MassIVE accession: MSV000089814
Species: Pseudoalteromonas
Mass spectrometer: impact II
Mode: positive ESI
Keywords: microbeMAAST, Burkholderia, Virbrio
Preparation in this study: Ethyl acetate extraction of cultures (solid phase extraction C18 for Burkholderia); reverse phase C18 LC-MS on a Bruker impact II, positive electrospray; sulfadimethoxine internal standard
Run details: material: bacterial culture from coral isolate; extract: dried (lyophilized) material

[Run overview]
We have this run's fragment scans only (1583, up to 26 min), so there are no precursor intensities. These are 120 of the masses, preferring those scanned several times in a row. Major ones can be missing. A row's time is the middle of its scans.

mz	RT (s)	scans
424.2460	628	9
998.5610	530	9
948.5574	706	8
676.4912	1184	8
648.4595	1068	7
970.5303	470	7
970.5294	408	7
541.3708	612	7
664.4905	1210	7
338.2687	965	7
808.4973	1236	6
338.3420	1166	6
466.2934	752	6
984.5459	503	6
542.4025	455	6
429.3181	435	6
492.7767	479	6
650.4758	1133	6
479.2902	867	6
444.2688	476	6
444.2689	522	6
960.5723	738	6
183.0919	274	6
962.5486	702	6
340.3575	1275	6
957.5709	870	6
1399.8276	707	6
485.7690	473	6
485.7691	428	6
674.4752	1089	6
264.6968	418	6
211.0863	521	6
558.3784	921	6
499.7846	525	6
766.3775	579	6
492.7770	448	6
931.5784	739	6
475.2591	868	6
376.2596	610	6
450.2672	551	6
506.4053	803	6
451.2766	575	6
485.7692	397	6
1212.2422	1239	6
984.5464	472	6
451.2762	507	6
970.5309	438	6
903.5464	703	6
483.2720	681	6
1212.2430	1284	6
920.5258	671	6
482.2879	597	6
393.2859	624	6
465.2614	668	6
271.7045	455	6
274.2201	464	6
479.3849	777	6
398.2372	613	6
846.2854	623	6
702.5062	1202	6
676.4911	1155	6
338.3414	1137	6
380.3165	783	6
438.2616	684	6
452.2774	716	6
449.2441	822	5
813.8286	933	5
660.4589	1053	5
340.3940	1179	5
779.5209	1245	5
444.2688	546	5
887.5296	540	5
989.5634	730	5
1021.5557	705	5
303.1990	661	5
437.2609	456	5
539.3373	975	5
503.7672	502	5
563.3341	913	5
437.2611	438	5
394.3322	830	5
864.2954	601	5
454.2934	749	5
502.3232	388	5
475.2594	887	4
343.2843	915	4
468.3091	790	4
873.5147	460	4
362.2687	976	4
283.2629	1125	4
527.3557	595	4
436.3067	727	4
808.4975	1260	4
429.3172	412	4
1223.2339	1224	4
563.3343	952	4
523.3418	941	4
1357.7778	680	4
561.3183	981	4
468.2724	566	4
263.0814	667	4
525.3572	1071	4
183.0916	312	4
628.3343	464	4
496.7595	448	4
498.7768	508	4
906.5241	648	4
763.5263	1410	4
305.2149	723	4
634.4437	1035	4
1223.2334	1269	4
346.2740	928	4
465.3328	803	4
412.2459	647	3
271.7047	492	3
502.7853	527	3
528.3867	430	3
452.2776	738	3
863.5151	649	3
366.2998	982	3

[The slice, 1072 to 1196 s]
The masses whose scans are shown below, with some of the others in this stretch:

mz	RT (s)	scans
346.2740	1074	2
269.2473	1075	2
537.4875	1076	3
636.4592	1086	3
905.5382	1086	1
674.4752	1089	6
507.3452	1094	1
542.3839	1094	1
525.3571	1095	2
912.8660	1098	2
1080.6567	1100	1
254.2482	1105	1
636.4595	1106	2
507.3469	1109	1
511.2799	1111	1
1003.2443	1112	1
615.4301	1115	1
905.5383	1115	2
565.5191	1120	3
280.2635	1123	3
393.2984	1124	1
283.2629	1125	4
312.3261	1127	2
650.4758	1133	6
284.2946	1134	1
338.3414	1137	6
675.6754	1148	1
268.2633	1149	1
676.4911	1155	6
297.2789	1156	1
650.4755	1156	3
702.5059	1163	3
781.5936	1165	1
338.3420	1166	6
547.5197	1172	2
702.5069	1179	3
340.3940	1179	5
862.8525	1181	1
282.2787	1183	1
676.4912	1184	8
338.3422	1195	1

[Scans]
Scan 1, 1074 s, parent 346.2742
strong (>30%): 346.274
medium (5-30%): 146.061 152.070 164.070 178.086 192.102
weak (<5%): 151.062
Composition C22H36NO2+; not identified further. Confidence 0.99.
Annotated peaks:
- 146.061 C9H8NO+
- 151.062 C8H9NO2+•
- 152.070 C8H10NO2+
- 164.070 C9H10NO2+
- 178.086 C10H12NO2+
- 192.102 C11H14NO2+
- 346.274 C22H36NO2+ precursor

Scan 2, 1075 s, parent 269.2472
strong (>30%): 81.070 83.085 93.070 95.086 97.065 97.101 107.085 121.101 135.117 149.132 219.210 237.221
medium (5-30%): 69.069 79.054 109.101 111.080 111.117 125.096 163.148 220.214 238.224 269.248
Composition C17H33O2+; not identified further. Confidence 1.00. Likely class: Fatty Acyls. May be an in-source fragment.
Annotated peaks:
- 69.069 C5H9+
- 79.054 C6H7+
- 81.070 C6H9+
- 83.085 C6H11+
- 93.070 C7H9+
- 95.086 C7H11+
- 97.065 C6H9O+
- 97.101 C7H13+
- 107.085 C8H11+
- 109.101 C8H13+
- 111.080 C7H11O+
- 111.117 C8H15+
- 121.101 C9H13+
- 125.096 C8H13O+
- 135.117 C10H15+
- 219.210 C16H27+
- 237.221 C16H29O+
- 269.248 C17H33O2+ precursor

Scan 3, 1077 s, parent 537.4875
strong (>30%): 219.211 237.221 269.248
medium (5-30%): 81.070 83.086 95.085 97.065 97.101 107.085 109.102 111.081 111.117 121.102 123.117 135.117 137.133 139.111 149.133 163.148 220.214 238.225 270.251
Composition C34H65O4+; not identified further. Confidence 0.99. Likely class: Fatty Acyls.
Annotated peaks:
- 81.070 C6H9+
- 83.086 C6H11+
- 95.085 C7H11+
- 97.065 C6H9O+
- 97.101 C7H13+
- 107.085 C8H11+
- 109.102 C8H13+
- 111.081 C7H11O+
- 111.117 C8H15+
- 121.102 C9H13+
- 123.117 C9H15+
- 135.117 C10H15+
- 137.133 C10H17+
- 139.111 C9H15O+
- 149.133 C11H17+
- 163.148 C12H19+
- 219.211 C16H27+
- 237.221 C16H29O+
- 269.248 C17H33O2+

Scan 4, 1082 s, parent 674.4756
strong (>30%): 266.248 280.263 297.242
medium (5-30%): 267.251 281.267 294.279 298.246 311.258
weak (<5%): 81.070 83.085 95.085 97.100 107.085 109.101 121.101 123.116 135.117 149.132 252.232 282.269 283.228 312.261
Composition C36H69NO8P+; not identified further. Confidence 0.97. Likely class: Glycerophospholipids.
Annotated peaks:
- 266.248 C17H32NO+
- 280.263 C18H34NO+
- 294.279 C19H36NO+
- 297.242 C18H33O3+
- 311.258 C19H35O3+

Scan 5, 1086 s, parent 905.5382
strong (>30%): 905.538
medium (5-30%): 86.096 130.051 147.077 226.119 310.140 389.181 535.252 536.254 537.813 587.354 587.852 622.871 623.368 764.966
By mass alone: 147.077 C5H11N2O3+, 86.096 C5H12N+.

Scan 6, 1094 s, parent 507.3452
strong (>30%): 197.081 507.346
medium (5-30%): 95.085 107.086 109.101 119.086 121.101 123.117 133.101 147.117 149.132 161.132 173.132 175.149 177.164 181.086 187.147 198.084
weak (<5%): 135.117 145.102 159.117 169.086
Tentative formulas, best first: C33H47O4+, score 0.17. By mass alone: 173.132 C13H17+, 161.132 C12H17+, 149.132 C11H17+, 147.117 C11H15+, 133.101 C10H13+, 123.117 C9H15+, 121.101 C9H13+, 119.086 C9H11+, 109.101 C8H13+, 107.086 C8H11+, 95.085 C7H11+.

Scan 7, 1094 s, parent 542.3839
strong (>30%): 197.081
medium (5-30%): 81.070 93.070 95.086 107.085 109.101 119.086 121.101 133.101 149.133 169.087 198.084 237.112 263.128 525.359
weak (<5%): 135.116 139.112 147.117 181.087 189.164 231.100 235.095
C33H52NO5+; most likely C33H48O5 as [M+NH4]+. No structure assigned. Confidence 0.72.
Annotated peaks:
- 81.070 C6H9+
- 93.070 C7H9+
- 95.086 C7H11+
- 107.085 C8H11+
- 109.101 C8H13+
- 119.086 C9H11+
- 121.101 C9H13+
- 133.101 C10H13+
- 135.116 C10H15+
- 139.112 C9H15O+
- 147.117 C11H15+
- 149.133 C11H17+
- 169.087 C9H13O3+
- 189.164 C14H21+
- 197.081 C10H13O4+
- 237.112 C13H17O4+
- 263.128 C15H19O4+
- 525.359 C33H49O5+

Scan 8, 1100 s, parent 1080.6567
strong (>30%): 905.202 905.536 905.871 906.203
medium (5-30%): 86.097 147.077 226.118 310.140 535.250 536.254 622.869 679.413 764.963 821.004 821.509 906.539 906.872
By mass alone: 147.077 C5H11N2O3+, 86.097 C5H12N+.

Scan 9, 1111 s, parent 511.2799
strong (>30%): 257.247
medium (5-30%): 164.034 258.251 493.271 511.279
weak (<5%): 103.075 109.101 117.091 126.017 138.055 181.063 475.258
C29H39N2O6+; most likely C29H38N2O6 as [M+H]+. No structure assigned.

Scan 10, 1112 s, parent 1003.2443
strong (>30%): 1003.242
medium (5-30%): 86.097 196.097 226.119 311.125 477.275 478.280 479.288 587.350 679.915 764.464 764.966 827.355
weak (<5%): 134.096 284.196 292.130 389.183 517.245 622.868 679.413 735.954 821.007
By mass alone: 134.096 C9H12N+, 86.097 C5H12N+.

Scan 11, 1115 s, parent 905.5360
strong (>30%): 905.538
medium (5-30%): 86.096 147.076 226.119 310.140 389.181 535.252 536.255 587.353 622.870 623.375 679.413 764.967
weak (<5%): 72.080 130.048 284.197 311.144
By mass alone: 147.076 C5H11N2O3+, 86.096 C5H12N+, 72.080 C4H10N+.

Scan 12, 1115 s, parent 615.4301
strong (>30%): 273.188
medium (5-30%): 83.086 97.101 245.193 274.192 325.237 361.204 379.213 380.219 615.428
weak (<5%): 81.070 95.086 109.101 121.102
By mass alone: 97.101 C7H13+, 83.086 C6H11+.

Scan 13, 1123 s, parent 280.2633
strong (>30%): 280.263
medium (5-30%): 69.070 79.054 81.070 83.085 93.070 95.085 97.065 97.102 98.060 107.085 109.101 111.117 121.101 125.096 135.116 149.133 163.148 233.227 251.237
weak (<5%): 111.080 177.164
Tentatively the lipid NAE 16:1 (C18H35NO2, [M+H-H2O]+). Confidence 0.51.
Annotated peaks:
- 69.070 C5H9+
- 79.054 C6H7+
- 81.070 C6H9+
- 83.085 C6H11+
- 93.070 C7H9+
- 95.085 C7H11+
- 97.065 C6H9O+
- 97.102 C7H13+
- 98.060 C5H8NO+
- 107.085 C8H11+
- 109.101 C8H13+
- 111.080 C7H11O+
- 111.117 C8H15+
- 121.101 C9H13+
- 125.096 C8H13O+
- 135.116 C10H15+
- 149.133 C11H17+
- 163.148 C12H19+
- 177.164 C13H21+
- 233.227 C17H29+
- 251.237 C17H31O+
- 280.263 C18H34NO+ precursor

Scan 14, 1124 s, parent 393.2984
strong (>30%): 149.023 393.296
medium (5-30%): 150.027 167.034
C22H42NaO4+; most likely C22H42O4 as [M+Na]+. No structure assigned.

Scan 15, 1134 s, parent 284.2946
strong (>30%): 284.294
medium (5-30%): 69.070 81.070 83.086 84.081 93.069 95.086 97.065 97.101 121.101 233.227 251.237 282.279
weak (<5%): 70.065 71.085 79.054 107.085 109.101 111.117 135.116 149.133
C18H38NO+; most likely C18H37NO as [M+H]+. No structure assigned. Confidence 0.70.
Annotated peaks:
- 69.070 C5H9+
- 70.065 C4H8N+
- 71.085 C5H11+
- 79.054 C6H7+
- 81.070 C6H9+
- 83.086 C6H11+
- 84.081 C5H10N+
- 95.086 C7H11+
- 97.065 C6H9O+
- 97.101 C7H13+
- 107.085 C8H11+
- 109.101 C8H13+
- 111.117 C8H15+
- 121.101 C9H13+
- 135.116 C10H15+
- 149.133 C11H17+
- 284.294 C18H38NO+ precursor

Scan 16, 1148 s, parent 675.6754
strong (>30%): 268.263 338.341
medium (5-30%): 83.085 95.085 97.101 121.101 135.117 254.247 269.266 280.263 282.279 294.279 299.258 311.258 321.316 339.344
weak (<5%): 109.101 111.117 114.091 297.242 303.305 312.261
Tentative composition C44H87N2O2+. Confidence 0.57.
Annotated peaks:
- 83.085 C6H11+
- 95.085 C7H11+
- 97.101 C7H13+
- 109.101 C8H13+
- 111.117 C8H15+
- 114.091 C6H12NO+
- 121.101 C9H13+
- 135.117 C10H15+
- 254.247 C16H32NO+
- 268.263 C17H34NO+
- 280.263 C18H34NO+
- 282.279 C18H36NO+
- 294.279 C19H36NO+
- 303.305 C22H39+
- 321.316 C22H41O+
- 338.341 C22H44NO+

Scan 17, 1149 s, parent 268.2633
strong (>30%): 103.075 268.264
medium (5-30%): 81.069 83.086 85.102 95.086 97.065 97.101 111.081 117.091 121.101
Tentative composition C17H34NO+. Confidence 0.54.
Annotated peaks:
- 81.069 C6H9+
- 83.086 C6H11+
- 85.102 C6H13+
- 95.086 C7H11+
- 97.065 C6H9O+
- 97.101 C7H13+
- 111.081 C7H11O+
- 121.101 C9H13+
- 268.264 C17H34NO+ precursor

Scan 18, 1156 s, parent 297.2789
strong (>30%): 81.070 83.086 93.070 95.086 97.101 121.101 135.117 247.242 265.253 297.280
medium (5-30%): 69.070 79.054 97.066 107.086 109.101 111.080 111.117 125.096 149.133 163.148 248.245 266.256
C19H37O2+; most likely C19H36O2 as [M+H]+. No structure assigned. Confidence 0.84.
Annotated peaks:
- 69.070 C5H9+
- 79.054 C6H7+
- 81.070 C6H9+
- 83.086 C6H11+
- 93.070 C7H9+
- 95.086 C7H11+
- 97.066 C6H9O+
- 97.101 C7H13+
- 107.086 C8H11+
- 109.101 C8H13+
- 111.080 C7H11O+
- 111.117 C8H15+
- 121.101 C9H13+
- 125.096 C8H13O+
- 135.117 C10H15+
- 149.133 C11H17+
- 163.148 C12H19+
- 247.242 C18H31+
- 265.253 C18H33O+
- 297.280 C19H37O2+ precursor

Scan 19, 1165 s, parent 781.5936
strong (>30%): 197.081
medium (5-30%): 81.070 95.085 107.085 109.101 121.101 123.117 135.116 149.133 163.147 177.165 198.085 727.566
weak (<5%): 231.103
By mass alone: 149.133 C11H17+, 135.116 C10H15+, 123.117 C9H15+, 121.101 C9H13+, 109.101 C8H13+, 107.085 C8H11+, 95.085 C7H11+, 81.070 C6H9+.

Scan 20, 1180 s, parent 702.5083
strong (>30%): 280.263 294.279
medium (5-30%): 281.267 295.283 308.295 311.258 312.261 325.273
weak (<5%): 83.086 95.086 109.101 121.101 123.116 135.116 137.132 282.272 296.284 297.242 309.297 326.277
[M+H]+ of C38H72NO8P; a weak lead is CCCCCCC=CCCCCCCCC(=O)OCC(O)COP(=O)(O)OCCNC(=O)CCCCCCCC=CCCCCCCC or something close to it. Confidence 0.52.
Annotated peaks:
- 280.263 C18H34NO+
- 294.279 C19H36NO+
- 308.295 C20H38NO+
- 311.258 C19H35O3+
- 325.273 C20H37O3+
Ranked candidates for C38H72NO8P [M+H]+:
- CCCCCCC=CCCCCCCCC(=O)OCC(O)COP(=O)(O)OCCNC(=O)CCCCCCCC=CCCCCCCC: 0.36
- CCCCCCC=CCCCCCCCC(=O)NCCOP(=O)(O)OCC(O)COC(=O)CCCCCCCC=CCCCCCCC: 0.23
- other: 0.41

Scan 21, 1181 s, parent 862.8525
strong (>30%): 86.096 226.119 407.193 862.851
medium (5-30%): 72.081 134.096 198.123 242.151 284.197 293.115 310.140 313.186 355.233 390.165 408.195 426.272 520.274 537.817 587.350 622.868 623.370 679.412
By mass alone: 134.096 C9H12N+, 86.096 C5H12N+, 72.081 C4H10N+.

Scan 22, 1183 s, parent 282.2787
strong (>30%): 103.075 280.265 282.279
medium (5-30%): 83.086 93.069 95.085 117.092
Composition C18H36NO+; not identified further.

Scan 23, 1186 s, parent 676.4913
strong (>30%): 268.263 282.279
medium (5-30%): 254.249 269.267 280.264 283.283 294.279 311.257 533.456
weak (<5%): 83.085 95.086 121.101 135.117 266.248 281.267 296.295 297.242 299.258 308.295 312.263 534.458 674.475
Probably PE 31:1, C36H70NO8P, as [M+H]+. Confidence 0.83.
Annotated peaks:
- 254.249 C16H32NO+
- 266.248 C17H32NO+
- 268.263 C17H34NO+
- 280.264 C18H34NO+
- 282.279 C18H36NO+
- 294.279 C19H36NO+
- 296.295 C19H38NO+
- 297.242 C18H33O3+
- 311.257 C19H35O3+
- 533.456 C34H61O4+

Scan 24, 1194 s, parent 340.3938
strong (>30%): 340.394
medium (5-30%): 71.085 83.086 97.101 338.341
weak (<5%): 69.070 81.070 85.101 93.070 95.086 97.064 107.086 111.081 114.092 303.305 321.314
By mass alone: 114.092 C6H12NO+, 111.081 C7H11O+, 107.086 C8H11+, 97.101 C7H13+, 97.064 C6H9O+, 95.086 C7H11+, 93.070 C7H9+, 85.101 C6H13+, 83.086 C6H11+, 81.070 C6H9+, 71.085 C5H11+, 69.070 C5H9+.

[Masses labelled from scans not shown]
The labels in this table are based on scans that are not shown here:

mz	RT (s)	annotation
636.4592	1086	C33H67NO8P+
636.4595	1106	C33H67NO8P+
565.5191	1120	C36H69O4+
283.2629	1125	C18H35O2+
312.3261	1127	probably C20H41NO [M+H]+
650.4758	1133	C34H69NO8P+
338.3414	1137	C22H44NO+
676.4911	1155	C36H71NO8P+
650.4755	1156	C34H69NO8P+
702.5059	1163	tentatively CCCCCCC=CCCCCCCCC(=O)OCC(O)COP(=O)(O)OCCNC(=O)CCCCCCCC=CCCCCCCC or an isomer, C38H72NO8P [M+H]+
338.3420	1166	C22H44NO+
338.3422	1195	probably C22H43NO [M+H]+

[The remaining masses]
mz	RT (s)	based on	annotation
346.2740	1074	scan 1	C22H36NO2+
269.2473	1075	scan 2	C17H33O2+
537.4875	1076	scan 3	C34H65O4+
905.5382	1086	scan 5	unassigned
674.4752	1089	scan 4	C36H69NO8P+
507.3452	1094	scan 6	unassigned
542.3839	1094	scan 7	probably C33H48O5 [M+NH4]+
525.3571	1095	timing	probably [M+H]+ of the molecule that gives 542.3839 (C33H48O5)
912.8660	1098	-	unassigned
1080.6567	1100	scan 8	unassigned
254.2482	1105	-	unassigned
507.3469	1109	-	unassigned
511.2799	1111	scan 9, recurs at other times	probably C29H38N2O6 [M+H]+ (perhaps background, or a peak's tail)
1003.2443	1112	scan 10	unassigned
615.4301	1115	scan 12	unassigned
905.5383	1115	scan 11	unassigned
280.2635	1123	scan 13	tentatively NAE 16:1, C18H35NO2 [M+H-H2O]+
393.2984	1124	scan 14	probably C22H42O4 [M+Na]+
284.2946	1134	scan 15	probably C18H37NO [M+H]+
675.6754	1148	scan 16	tentatively C44H87N2O2+
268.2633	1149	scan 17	tentatively C17H34NO+
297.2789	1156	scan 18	probably C19H36O2 [M+H]+
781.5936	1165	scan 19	unassigned
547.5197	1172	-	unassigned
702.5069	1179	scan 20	tentatively CCCCCCC=CCCCCCCCC(=O)OCC(O)COP(=O)(O)OCCNC(=O)CCCCCCCC=CCCCCCCC or an isomer, C38H72NO8P [M+H]+
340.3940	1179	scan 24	unassigned
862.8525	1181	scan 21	unassigned
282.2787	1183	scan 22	probably C18H36NO+
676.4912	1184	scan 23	likely PE 31:1, C36H70NO8P [M+H]+

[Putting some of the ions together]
- At 1094 s, 2 masses probably come from one molecule, C33H48O5: 542.3839 [M+NH4]+ and 525.3571 [M+H]+.